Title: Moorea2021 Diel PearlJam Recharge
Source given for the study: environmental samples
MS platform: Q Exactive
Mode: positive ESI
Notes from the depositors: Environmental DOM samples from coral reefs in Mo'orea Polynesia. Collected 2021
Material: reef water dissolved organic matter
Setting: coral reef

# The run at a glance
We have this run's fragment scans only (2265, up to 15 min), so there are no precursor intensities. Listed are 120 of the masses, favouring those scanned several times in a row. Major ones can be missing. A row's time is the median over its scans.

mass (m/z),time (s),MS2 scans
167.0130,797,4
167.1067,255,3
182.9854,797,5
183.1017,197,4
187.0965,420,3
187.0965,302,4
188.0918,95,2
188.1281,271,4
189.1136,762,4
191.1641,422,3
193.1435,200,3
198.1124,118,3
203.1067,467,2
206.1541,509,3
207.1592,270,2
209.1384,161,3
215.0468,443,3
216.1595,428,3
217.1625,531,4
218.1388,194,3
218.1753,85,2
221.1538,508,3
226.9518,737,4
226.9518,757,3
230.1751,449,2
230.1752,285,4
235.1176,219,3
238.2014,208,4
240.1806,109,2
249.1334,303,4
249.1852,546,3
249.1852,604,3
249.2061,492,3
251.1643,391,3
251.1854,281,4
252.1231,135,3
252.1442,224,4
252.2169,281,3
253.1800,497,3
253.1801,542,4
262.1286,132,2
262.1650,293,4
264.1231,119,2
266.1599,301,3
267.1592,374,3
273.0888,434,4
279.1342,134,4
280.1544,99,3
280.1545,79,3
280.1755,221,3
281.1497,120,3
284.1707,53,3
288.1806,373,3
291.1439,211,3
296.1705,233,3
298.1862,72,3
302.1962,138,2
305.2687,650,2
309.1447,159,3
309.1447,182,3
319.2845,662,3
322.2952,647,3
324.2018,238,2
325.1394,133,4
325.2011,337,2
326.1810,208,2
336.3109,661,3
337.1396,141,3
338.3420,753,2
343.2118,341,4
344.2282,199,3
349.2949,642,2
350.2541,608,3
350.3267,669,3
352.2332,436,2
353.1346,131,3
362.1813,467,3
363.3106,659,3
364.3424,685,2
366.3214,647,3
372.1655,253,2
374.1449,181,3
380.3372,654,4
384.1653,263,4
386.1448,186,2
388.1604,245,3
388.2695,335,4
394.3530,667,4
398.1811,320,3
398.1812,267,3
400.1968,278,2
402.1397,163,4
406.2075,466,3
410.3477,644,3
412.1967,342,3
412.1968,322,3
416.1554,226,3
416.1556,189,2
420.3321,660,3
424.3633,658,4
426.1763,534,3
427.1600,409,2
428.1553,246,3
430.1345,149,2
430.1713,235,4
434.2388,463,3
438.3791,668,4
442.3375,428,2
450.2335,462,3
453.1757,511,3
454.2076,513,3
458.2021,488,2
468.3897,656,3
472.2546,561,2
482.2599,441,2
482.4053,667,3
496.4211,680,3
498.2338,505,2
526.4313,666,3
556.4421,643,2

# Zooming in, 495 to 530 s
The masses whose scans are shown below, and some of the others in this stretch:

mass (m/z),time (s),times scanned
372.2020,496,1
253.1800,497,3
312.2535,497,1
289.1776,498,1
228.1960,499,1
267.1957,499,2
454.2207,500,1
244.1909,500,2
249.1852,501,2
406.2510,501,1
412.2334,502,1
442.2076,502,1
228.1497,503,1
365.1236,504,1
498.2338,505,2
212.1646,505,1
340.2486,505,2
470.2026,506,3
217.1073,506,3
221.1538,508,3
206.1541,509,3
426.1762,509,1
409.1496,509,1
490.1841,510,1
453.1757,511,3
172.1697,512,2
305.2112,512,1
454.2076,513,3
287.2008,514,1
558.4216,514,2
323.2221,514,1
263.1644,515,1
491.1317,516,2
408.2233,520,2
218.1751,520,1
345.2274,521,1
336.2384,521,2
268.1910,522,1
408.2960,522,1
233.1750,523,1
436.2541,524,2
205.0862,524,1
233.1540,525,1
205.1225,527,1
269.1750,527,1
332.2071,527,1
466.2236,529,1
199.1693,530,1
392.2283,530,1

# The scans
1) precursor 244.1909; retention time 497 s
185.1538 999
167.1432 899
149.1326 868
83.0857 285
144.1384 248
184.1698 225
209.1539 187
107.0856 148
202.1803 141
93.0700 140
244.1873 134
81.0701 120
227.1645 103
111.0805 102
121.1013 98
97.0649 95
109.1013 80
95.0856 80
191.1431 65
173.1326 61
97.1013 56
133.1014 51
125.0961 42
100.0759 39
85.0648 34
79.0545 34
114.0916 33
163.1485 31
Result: Ion formula C13H26NO3+; adduct and structure open.
Fragment ions: 227.1645 = C13H23O3+ | 209.1539 = C13H21O2+ | 202.1803 = C11H24NO2+ | 191.1431 = C13H19O+ | 185.1538 = C11H21O2+ | 184.1698 = C11H22NO+ | 173.1326 = C13H17+ | 167.1432 = C11H19O+ | 149.1326 = C11H17+ | 144.1384 = C8H18NO+ | 133.1014 = C10H13+ | 125.0961 = C8H13O+ | 121.1013 = C9H13+ | 111.0805 = C7H11O+ | 109.1013 = C8H13+ | 107.0856 = C8H11+ | 97.1013 = C7H13+ | 97.0649 = C6H9O+ | 95.0856 = C7H11+ | 93.0700 = C7H9+ | 83.0857 = C6H11+ | 81.0701 = C6H9+

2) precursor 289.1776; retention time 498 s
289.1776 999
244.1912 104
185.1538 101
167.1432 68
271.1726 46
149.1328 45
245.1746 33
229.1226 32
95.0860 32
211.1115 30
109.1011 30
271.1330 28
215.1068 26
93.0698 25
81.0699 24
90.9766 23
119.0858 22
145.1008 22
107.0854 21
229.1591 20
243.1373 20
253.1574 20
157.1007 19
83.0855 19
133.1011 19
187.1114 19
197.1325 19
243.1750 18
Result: C16H26NaO3+; most likely C16H26O3 as [M+Na]+. No structure assigned. This ion alone may not settle the call.
Fragment ions: 289.1776 = C16H26NaO3+ (precursor) | 229.1591 = C16H21O+ | 197.1325 = C15H17+ | 187.1114 = C13H15O+ | 185.1538 = C11H21O2+ | 167.1432 = C11H19O+ | 157.1007 = C12H13+ | 149.1328 = C11H17+ | 145.1008 = C11H13+ | 133.1011 = C10H13+ | 119.0858 = C9H11+ | 109.1011 = C8H13+ | 107.0854 = C8H11+ | 95.0860 = C7H11+ | 93.0698 = C7H9+ | 83.0855 = C6H11+ | 81.0699 = C6H9+

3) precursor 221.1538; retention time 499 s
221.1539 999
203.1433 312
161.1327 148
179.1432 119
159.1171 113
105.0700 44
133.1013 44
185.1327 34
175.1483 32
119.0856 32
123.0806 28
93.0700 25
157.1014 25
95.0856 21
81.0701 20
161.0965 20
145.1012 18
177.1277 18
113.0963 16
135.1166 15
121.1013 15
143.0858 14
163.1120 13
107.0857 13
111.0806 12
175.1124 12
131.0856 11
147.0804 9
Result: Ion formula C14H21O2+; adduct and structure open.
Fragment ions: 221.1539 = C14H21O2+ (precursor) | 203.1433 = C14H19O+ | 185.1327 = C14H17+ | 179.1432 = C12H19O+ | 177.1277 = C12H17O+ | 175.1483 = C13H19+ | 163.1120 = C11H15O+ | 161.1327 = C12H17+ | 161.0965 = C11H13O+ | 159.1171 = C12H15+ | 157.1014 = C12H13+ | 145.1012 = C11H13+ | 143.0858 = C11H11+ | 135.1166 = C10H15+ | 133.1013 = C10H13+ | 123.0806 = C8H11O+ | 121.1013 = C9H13+ | 119.0856 = C9H11+ | 113.0963 = C7H13O+ | 107.0857 = C8H11+ | 105.0700 = C8H9+ | 95.0856 = C7H11+ | 93.0700 = C7H9+ | 81.0701 = C6H9+

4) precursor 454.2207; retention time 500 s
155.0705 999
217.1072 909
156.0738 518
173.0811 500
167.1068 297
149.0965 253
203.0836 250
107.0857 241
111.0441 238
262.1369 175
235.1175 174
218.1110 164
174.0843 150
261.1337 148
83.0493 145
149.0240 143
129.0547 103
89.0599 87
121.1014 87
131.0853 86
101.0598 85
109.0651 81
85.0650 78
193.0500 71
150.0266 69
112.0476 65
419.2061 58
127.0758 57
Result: Best ion formula, uncertain: C24H33NNaO6+.
Fragment ions: 261.1337 = C12H21O6+ | 235.1175 = C10H19O6+ | 217.1072 = C10H17O5+ | 193.0500 = C10H9O4+ | 173.0811 = C8H13O4+ | 167.1068 = C10H15O2+ | 155.0705 = C8H11O3+ | 149.0965 = C10H13O+ | 149.0240 = C8H5O3+ | 131.0853 = C10H11+ | 129.0547 = C6H9O3+ | 127.0758 = C7H11O2+ | 121.1014 = C9H13+ | 111.0441 = C6H7O2+ | 109.0651 = C7H9O+ | 107.0857 = C8H11+ | 101.0598 = C5H9O2+ | 85.0650 = C5H9O+ | 83.0493 = C5H7O+

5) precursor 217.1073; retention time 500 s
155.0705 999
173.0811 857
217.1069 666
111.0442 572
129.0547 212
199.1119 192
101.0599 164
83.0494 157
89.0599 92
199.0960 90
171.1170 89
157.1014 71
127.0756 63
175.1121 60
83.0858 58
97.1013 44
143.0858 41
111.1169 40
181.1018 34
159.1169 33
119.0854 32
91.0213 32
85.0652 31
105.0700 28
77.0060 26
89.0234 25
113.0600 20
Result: Best ion formula, uncertain: C10H17O5+.
Fragment ions: 217.1069 = C10H17O5+ (precursor) | 199.0960 = C10H15O4+ | 173.0811 = C8H13O4+ | 155.0705 = C8H11O3+ | 129.0547 = C6H9O3+ | 127.0756 = C7H11O2+ | 111.0442 = C6H7O2+ | 101.0599 = C5H9O2+ | 97.1013 = C7H13+ | 89.0599 = C4H9O2+ | 83.0858 = C6H11+ | 83.0494 = C5H7O+

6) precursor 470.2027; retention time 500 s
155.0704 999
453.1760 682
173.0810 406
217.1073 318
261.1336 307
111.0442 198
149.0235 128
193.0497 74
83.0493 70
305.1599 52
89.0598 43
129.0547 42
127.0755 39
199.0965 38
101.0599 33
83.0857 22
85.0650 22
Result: C22H32NO10+; most likely C22H28O10 as [M+NH4]+. No structure assigned. Likely class: Carboxylic acids and derivatives.
Fragment ions: 453.1760 = C22H29O10+ | 305.1599 = C14H25O7+ | 261.1336 = C12H21O6+ | 217.1073 = C10H17O5+ | 193.0497 = C10H9O4+ | 173.0810 = C8H13O4+ | 155.0704 = C8H11O3+ | 149.0235 = C8H5O3+ | 129.0547 = C6H9O3+ | 111.0442 = C6H7O2+ | 89.0598 = C4H9O2+ | 83.0493 = C5H7O+
Possible structures for C22H28O10 [M+NH4]+ (probability): O=C1CCCCC(=O)OCCOCCOC(=O)c2ccccc2C(=O)OCCOCCO1, p=43% | O=C1CCCCC(=O)OCCOCCOC(=O)c2cccc(c2)C(=O)OCCOCCO1, p=5% | O=C1CCCCC(=O)OCCOC(=O)c2ccccc2C(=O)OCCOCCOCCO1 (in silico), p=4% | not listed, p=48%

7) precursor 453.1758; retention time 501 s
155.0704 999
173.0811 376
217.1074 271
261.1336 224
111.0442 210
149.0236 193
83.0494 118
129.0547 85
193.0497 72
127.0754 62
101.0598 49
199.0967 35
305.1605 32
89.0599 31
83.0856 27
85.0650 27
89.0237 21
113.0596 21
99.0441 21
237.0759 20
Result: Best ion formula, uncertain: C22H29O10+. Likely class: Carboxylic acids and derivatives.
Fragment ions: 261.1336 = C12H21O6+ | 217.1074 = C10H17O5+ | 193.0497 = C10H9O4+ | 173.0811 = C8H13O4+ | 155.0704 = C8H11O3+ | 149.0236 = C8H5O3+ | 129.0547 = C6H9O3+ | 127.0754 = C7H11O2+ | 111.0442 = C6H7O2+ | 101.0598 = C5H9O2+ | 83.0494 = C5H7O+

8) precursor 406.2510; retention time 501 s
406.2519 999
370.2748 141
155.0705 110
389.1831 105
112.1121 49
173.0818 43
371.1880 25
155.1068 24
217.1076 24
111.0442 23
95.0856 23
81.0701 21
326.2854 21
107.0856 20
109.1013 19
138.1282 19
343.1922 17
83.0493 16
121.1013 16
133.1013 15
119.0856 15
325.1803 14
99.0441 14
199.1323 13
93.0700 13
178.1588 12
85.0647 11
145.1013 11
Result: Losses from the precursor: HCl to 370.2748, HPO3 to 326.2854. Small ions: 155.1068 C9H15O2+, 155.0705 C8H11O3+, 145.1013 C11H13+, 138.1282 C9H16N+, 133.1013 C10H13+, 121.1013 C9H13+, 119.0856 C9H11+, 112.1121 C7H14N+, 111.0442 C6H7O2+, 109.1013 C8H13+, 107.0856 C8H11+, 99.0441 C5H7O2+, 95.0856 C7H11+, 93.0700 C7H9+, 85.0647 C5H9O+, 83.0493 C5H7O+, 81.0701 C6H9+. No formula scored well. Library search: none.

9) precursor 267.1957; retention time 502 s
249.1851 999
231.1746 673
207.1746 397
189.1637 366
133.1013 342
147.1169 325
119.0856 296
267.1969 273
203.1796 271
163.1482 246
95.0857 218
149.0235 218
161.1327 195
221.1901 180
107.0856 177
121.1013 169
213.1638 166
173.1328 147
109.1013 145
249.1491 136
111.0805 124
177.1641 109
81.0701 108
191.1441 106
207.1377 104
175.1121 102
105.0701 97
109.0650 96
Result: Comes out with scan 2, and the two masses fit one molecule, C16H26O3, as [M+Na]+ there and [M+H]+ here. So this ion is probably C16H27O3+.
Fragment ions: 267.1969 = C16H27O3+ (precursor) | 249.1851 = C16H25O2+ | 231.1746 = C16H23O+ | 221.1901 = C15H25O+ | 213.1638 = C16H21+ | 207.1746 = C14H23O+ | 207.1377 = C13H19O2+ | 203.1796 = C15H23+ | 191.1441 = C13H19O+ | 189.1637 = C14H21+ | 177.1641 = C13H21+ | 173.1328 = C13H17+ | 163.1482 = C12H19+ | 161.1327 = C12H17+ | 147.1169 = C11H15+ | 133.1013 = C10H13+ | 121.1013 = C9H13+ | 119.0856 = C9H11+ | 111.0805 = C7H11O+ | 109.1013 = C8H13+ | 109.0650 = C7H9O+ | 107.0856 = C8H11+ | 105.0701 = C8H9+ | 95.0857 = C7H11+ | 81.0701 = C6H9+

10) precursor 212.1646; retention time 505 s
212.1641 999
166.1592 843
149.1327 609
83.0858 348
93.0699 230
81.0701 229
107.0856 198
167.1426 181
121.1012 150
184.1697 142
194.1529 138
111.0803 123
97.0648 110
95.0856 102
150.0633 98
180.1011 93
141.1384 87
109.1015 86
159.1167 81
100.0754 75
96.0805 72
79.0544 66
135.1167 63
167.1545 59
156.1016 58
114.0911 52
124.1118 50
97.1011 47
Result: Ion formula C12H22NO2+; adduct and structure open.
Fragment ions: 212.1641 = C12H22NO2+ (precursor) | 184.1697 = C11H22NO+ | 167.1426 = C11H19O+ | 166.1592 = C11H20N+ | 159.1167 = C12H15+ | 156.1016 = C8H14NO2+ | 149.1327 = C11H17+ | 135.1167 = C10H15+ | 124.1118 = C8H14N+ | 121.1012 = C9H13+ | 114.0911 = C6H12NO+ | 111.0803 = C7H11O+ | 109.1015 = C8H13+ | 107.0856 = C8H11+ | 100.0754 = C5H10NO+ | 97.1011 = C7H13+ | 97.0648 = C6H9O+ | 96.0805 = C6H10N+ | 95.0856 = C7H11+ | 93.0699 = C7H9+ | 83.0858 = C6H11+ | 81.0701 = C6H9+ | 79.0544 = C6H7+

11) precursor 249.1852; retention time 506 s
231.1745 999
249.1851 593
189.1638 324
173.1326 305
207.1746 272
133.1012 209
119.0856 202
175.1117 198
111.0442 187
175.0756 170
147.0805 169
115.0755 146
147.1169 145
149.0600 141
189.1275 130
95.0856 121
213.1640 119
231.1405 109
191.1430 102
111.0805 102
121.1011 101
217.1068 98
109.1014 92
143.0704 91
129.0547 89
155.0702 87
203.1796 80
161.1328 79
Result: Ion formula C16H25O2+; adduct and structure open.
Fragment ions: 249.1851 = C16H25O2+ (precursor) | 231.1745 = C16H23O+ | 213.1640 = C16H21+ | 207.1746 = C14H23O+ | 203.1796 = C15H23+ | 191.1430 = C13H19O+ | 189.1638 = C14H21+ | 189.1275 = C13H17O+ | 175.1117 = C12H15O+ | 173.1326 = C13H17+ | 161.1328 = C12H17+ | 149.0600 = C9H9O2+ | 147.1169 = C11H15+ | 147.0805 = C10H11O+ | 133.1012 = C10H13+ | 121.1011 = C9H13+ | 119.0856 = C9H11+ | 115.0755 = C6H11O2+ | 111.0805 = C7H11O+ | 111.0442 = C6H7O2+ | 109.1014 = C8H13+ | 95.0856 = C7H11+

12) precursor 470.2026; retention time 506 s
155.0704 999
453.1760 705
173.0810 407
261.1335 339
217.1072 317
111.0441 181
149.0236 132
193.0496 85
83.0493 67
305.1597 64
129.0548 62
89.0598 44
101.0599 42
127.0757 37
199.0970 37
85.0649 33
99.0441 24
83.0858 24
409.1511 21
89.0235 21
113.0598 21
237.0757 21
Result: C22H32NO10+; most likely C22H28O10 as [M+NH4]+. No structure assigned. Likely class: Carboxylic acids and derivatives.
Fragment ions: 453.1760 = C22H29O10+ | 305.1597 = C14H25O7+ | 261.1335 = C12H21O6+ | 217.1072 = C10H17O5+ | 193.0496 = C10H9O4+ | 173.0810 = C8H13O4+ | 155.0704 = C8H11O3+ | 149.0236 = C8H5O3+ | 129.0548 = C6H9O3+ | 111.0441 = C6H7O2+ | 101.0599 = C5H9O2+ | 89.0598 = C4H9O2+ | 83.0493 = C5H7O+
Possible structures for C22H28O10 [M+NH4]+ (probability): O=C1CCCCC(=O)OCCOCCOC(=O)c2ccccc2C(=O)OCCOCCO1, p=43% | O=C1CCCCC(=O)OCCOCCOC(=O)c2cccc(c2)C(=O)OCCOCCO1, p=5% | O=C1CCCCC(=O)OCCOC(=O)c2ccccc2C(=O)OCCOCCOCCO1 (in silico), p=4% | not listed, p=48%

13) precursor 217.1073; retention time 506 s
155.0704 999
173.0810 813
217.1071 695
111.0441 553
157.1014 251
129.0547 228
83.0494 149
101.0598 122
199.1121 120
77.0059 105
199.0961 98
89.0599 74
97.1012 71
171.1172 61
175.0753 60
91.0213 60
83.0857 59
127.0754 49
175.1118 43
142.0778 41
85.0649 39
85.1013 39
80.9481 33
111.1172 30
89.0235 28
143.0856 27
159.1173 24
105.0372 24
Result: Best ion formula, uncertain: C10H17O5+. May be an in-source fragment.
Fragment ions: 217.1071 = C10H17O5+ (precursor) | 199.0961 = C10H15O4+ | 173.0810 = C8H13O4+ | 155.0704 = C8H11O3+ | 129.0547 = C6H9O3+ | 127.0754 = C7H11O2+ | 111.0441 = C6H7O2+ | 101.0598 = C5H9O2+ | 97.1012 = C7H13+ | 89.0599 = C4H9O2+ | 83.0857 = C6H11+ | 83.0494 = C5H7O+

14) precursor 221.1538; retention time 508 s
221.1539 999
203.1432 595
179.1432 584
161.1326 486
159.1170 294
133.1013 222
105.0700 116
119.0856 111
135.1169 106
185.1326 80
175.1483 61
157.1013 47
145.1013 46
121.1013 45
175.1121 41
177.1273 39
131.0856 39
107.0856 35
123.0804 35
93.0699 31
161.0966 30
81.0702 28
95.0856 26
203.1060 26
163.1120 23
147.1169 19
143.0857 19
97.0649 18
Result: Ion formula C14H21O2+; adduct and structure open. May be an in-source fragment.
Fragment ions: 221.1539 = C14H21O2+ (precursor) | 203.1432 = C14H19O+ | 185.1326 = C14H17+ | 179.1432 = C12H19O+ | 177.1273 = C12H17O+ | 175.1483 = C13H19+ | 175.1121 = C12H15O+ | 161.1326 = C12H17+ | 161.0966 = C11H13O+ | 159.1170 = C12H15+ | 157.1013 = C12H13+ | 145.1013 = C11H13+ | 135.1169 = C10H15+ | 133.1013 = C10H13+ | 131.0856 = C10H11+ | 123.0804 = C8H11O+ | 121.1013 = C9H13+ | 119.0856 = C9H11+ | 107.0856 = C8H11+ | 105.0700 = C8H9+ | 95.0856 = C7H11+ | 93.0699 = C7H9+ | 81.0702 = C6H9+

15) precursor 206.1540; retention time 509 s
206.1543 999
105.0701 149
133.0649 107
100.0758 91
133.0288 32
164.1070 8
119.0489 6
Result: C13H20NO+; most likely C13H19NO as [M+H]+. No structure assigned.
Fragment ions: 206.1543 = C13H20NO+ (precursor) | 164.1070 = C10H14NO+ | 133.0649 = C9H9O+ | 105.0701 = C8H9+ | 100.0758 = C5H10NO+

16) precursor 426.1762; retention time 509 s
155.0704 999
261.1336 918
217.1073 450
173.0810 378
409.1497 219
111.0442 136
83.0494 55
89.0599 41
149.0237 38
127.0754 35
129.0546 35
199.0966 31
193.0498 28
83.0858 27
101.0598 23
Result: C20H28NO9+; most likely C20H24O9 as [M+NH4]+. No structure assigned. Likely class: Carboxylic acids and derivatives.
Fragment ions: 409.1497 = C20H25O9+ | 261.1336 = C12H21O6+ | 217.1073 = C10H17O5+ | 173.0810 = C8H13O4+ | 155.0704 = C8H11O3+ | 111.0442 = C6H7O2+ | 89.0599 = C4H9O2+ | 83.0494 = C5H7O+
Possible structures for C20H24O9 [M+NH4]+ (probability): O=C1CCCCC(=O)OCCOC(=O)c2ccccc2C(=O)OCCOCCO1, p=42% | O=C1CCCCC(=O)OCCOC(=O)c2cccc(c2)C(=O)OCCOCCO1, p=12% | not listed, p=46%

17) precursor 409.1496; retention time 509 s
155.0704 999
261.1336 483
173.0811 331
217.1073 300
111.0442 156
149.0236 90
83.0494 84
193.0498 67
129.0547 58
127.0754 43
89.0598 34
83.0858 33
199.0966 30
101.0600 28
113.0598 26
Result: Appears at about the same time as scan 16, and together they fit one molecule, C20H24O9, as [M+NH4]+ there and [M+H]+ here. The ion is then C20H25O9+.
Fragment ions: 261.1336 = C12H21O6+ | 217.1073 = C10H17O5+ | 193.0498 = C10H9O4+ | 173.0811 = C8H13O4+ | 155.0704 = C8H11O3+ | 149.0236 = C8H5O3+ | 129.0547 = C6H9O3+ | 127.0754 = C7H11O2+ | 111.0442 = C6H7O2+ | 83.0494 = C5H7O+

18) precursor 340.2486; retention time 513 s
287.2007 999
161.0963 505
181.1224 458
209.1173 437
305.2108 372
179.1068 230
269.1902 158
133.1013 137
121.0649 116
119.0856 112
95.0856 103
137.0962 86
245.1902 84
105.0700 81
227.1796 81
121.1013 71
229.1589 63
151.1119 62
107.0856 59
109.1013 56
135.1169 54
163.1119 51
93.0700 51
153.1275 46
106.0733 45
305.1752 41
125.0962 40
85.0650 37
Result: Ion formula C19H34NO4+; adduct and structure open.
Fragment ions: 305.2108 = C19H29O3+ | 287.2007 = C19H27O2+ | 269.1902 = C19H25O+ | 245.1902 = C17H25O+ | 229.1589 = C16H21O+ | 227.1796 = C17H23+ | 209.1173 = C12H17O3+ | 181.1224 = C11H17O2+ | 179.1068 = C11H15O2+ | 163.1119 = C11H15O+ | 161.0963 = C11H13O+ | 153.1275 = C10H17O+ | 151.1119 = C10H15O+ | 137.0962 = C9H13O+ | 135.1169 = C10H15+ | 133.1013 = C10H13+ | 121.1013 = C9H13+ | 121.0649 = C8H9O+ | 119.0856 = C9H11+ | 109.1013 = C8H13+ | 107.0856 = C8H11+ | 105.0700 = C8H9+ | 95.0856 = C7H11+ | 93.0700 = C7H9+

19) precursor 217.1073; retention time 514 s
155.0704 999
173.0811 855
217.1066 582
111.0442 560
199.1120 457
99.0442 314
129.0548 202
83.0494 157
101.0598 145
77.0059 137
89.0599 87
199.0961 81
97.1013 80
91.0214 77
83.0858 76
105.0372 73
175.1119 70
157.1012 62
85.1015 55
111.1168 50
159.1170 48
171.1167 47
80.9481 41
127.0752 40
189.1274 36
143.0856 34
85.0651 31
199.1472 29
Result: Best ion formula, uncertain: C10H17O5+.
Fragment ions: 217.1066 = C10H17O5+ (precursor) | 199.0961 = C10H15O4+ | 173.0811 = C8H13O4+ | 155.0704 = C8H11O3+ | 129.0548 = C6H9O3+ | 127.0752 = C7H11O2+ | 111.1168 = C8H15+ | 111.0442 = C6H7O2+ | 101.0598 = C5H9O2+ | 99.0442 = C5H7O2+ | 97.1013 = C7H13+ | 89.0599 = C4H9O2+ | 85.1015 = C6H13+ | 83.0858 = C6H11+ | 83.0494 = C5H7O+

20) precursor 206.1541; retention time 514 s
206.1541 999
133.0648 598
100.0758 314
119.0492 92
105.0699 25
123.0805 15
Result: C13H20NO+; most likely C13H19NO as [M+H]+. No structure assigned. Likely class: Benzene and substituted derivatives.
Fragment ions: 206.1541 = C13H20NO+ (precursor) | 133.0648 = C9H9O+ | 119.0492 = C8H7O+ | 105.0699 = C8H9+ | 100.0758 = C5H10NO+

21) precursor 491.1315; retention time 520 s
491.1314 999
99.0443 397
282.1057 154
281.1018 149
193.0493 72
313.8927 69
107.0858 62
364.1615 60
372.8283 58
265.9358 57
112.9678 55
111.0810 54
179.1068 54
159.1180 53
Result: C22H28KO10+; most likely C22H28O10 as [M+K]+. No structure assigned. Likely class: Carboxylic acids and derivatives. This ion alone may not settle the call.
Fragment ions: 491.1314 = C22H28KO10+ (precursor) | 281.1018 = C14H17O6+ | 193.0493 = C10H9O4+ | 179.1068 = C11H15O2+ | 159.1180 = C12H15+ | 111.0810 = C7H11O+ | 107.0858 = C8H11+ | 99.0443 = C5H7O2+

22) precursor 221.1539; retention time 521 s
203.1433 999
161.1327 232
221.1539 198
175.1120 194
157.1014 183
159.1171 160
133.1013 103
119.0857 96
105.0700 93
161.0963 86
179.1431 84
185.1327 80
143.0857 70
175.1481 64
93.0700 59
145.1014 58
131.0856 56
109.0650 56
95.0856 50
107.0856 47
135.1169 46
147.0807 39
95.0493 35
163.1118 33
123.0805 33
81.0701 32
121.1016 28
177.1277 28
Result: Ion formula C14H21O2+; adduct and structure open.
Fragment ions: 221.1539 = C14H21O2+ (precursor) | 203.1433 = C14H19O+ | 185.1327 = C14H17+ | 179.1431 = C12H19O+ | 175.1481 = C13H19+ | 175.1120 = C12H15O+ | 161.1327 = C12H17+ | 161.0963 = C11H13O+ | 159.1171 = C12H15+ | 157.1014 = C12H13+ | 145.1014 = C11H13+ | 143.0857 = C11H11+ | 135.1169 = C10H15+ | 133.1013 = C10H13+ | 131.0856 = C10H11+ | 119.0857 = C9H11+ | 109.0650 = C7H9O+ | 107.0856 = C8H11+ | 105.0700 = C8H9+ | 95.0856 = C7H11+ | 93.0700 = C7H9+

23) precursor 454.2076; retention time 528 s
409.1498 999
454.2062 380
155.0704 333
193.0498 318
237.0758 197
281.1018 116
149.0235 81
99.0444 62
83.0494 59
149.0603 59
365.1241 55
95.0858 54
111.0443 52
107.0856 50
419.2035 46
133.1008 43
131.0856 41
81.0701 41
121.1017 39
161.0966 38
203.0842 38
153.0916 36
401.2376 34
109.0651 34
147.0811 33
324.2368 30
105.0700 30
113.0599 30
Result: Best ion formula, uncertain: C22H32NO9+. The call may need more than this one scan.
Fragment ions: 454.2062 = C22H32NO9+ (precursor) | 409.1498 = C20H25O9+ | 365.1241 = C18H21O8+ | 281.1018 = C14H17O6+ | 237.0758 = C12H13O5+ | 193.0498 = C10H9O4+ | 155.0704 = C8H11O3+ | 149.0603 = C9H9O2+ | 149.0235 = C8H5O3+ | 133.1008 = C10H13+ | 131.0856 = C10H11+ | 111.0443 = C6H7O2+ | 107.0856 = C8H11+ | 99.0444 = C5H7O2+ | 95.0858 = C7H11+ | 83.0494 = C5H7O+ | 81.0701 = C6H9+

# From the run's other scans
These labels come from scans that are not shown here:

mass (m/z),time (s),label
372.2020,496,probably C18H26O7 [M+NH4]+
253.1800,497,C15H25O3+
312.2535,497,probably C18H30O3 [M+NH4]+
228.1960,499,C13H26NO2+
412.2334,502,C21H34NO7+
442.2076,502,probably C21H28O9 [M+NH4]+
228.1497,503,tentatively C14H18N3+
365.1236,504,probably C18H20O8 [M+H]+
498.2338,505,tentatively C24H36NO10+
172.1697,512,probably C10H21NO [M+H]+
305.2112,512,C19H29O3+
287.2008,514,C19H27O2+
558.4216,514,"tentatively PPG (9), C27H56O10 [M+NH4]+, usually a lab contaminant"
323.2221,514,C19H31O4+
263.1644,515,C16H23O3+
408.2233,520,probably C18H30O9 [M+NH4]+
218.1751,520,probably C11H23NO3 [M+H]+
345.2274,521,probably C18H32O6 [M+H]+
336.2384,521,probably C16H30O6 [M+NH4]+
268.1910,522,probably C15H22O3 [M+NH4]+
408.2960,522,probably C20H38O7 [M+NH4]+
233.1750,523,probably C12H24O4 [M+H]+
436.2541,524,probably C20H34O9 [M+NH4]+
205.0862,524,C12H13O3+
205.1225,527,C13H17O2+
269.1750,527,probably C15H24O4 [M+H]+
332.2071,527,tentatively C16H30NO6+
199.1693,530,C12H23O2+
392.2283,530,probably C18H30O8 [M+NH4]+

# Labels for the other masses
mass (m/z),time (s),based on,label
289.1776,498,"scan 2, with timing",probably [M+Na]+ of the molecule that gives 267.1957 (C16H26O3)
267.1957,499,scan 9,probably C16H26O3 [M+H]+
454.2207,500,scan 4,tentatively C24H33NNaO6+
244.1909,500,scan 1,C13H26NO3+
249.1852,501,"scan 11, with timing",probably [M+H-H2O]+ of the molecule that gives 267.1957 (C16H26O3)
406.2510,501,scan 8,no label
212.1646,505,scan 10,C12H22NO2+
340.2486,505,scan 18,C19H34NO4+
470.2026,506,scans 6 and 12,probably C22H28O10 [M+NH4]+
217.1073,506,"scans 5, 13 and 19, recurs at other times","tentatively C10H17O5+ (perhaps background, or a peak's tail)"
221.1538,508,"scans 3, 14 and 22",C14H21O2+
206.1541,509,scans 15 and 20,probably C13H19NO [M+H]+
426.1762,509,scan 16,probably C20H24O9 [M+NH4]+
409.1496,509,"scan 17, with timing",probably [M+H]+ of the molecule that gives 426.1762 (C20H24O9)
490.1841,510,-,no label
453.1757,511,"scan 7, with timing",probably [M+H]+ of the molecule that gives 491.1317 (C22H28O10)
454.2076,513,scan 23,tentatively C22H32NO9+
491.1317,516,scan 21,probably C22H28O10 [M+K]+
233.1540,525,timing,probably [M+H-H2O]+ of the molecule that gives 268.1910 (C15H22O3)
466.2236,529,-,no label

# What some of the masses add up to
- At 499 s, 3 masses probably come from one molecule, C16H26O3: 267.1957 [M+H]+, 289.1776 [M+Na]+ and 249.1852 [M+H-H2O]+.
- At 509 s, 2 masses probably come from one molecule, C20H24O9: 426.1762 [M+NH4]+ and 409.1496 [M+H]+.
- At 516 s, 2 masses probably come from one molecule, C22H28O10: 491.1317 [M+K]+ and 453.1757 [M+H]+.
- At 522 s, 2 masses probably come from one molecule, C15H22O3: 268.1910 [M+NH4]+ and 233.1540 [M+H-H2O]+.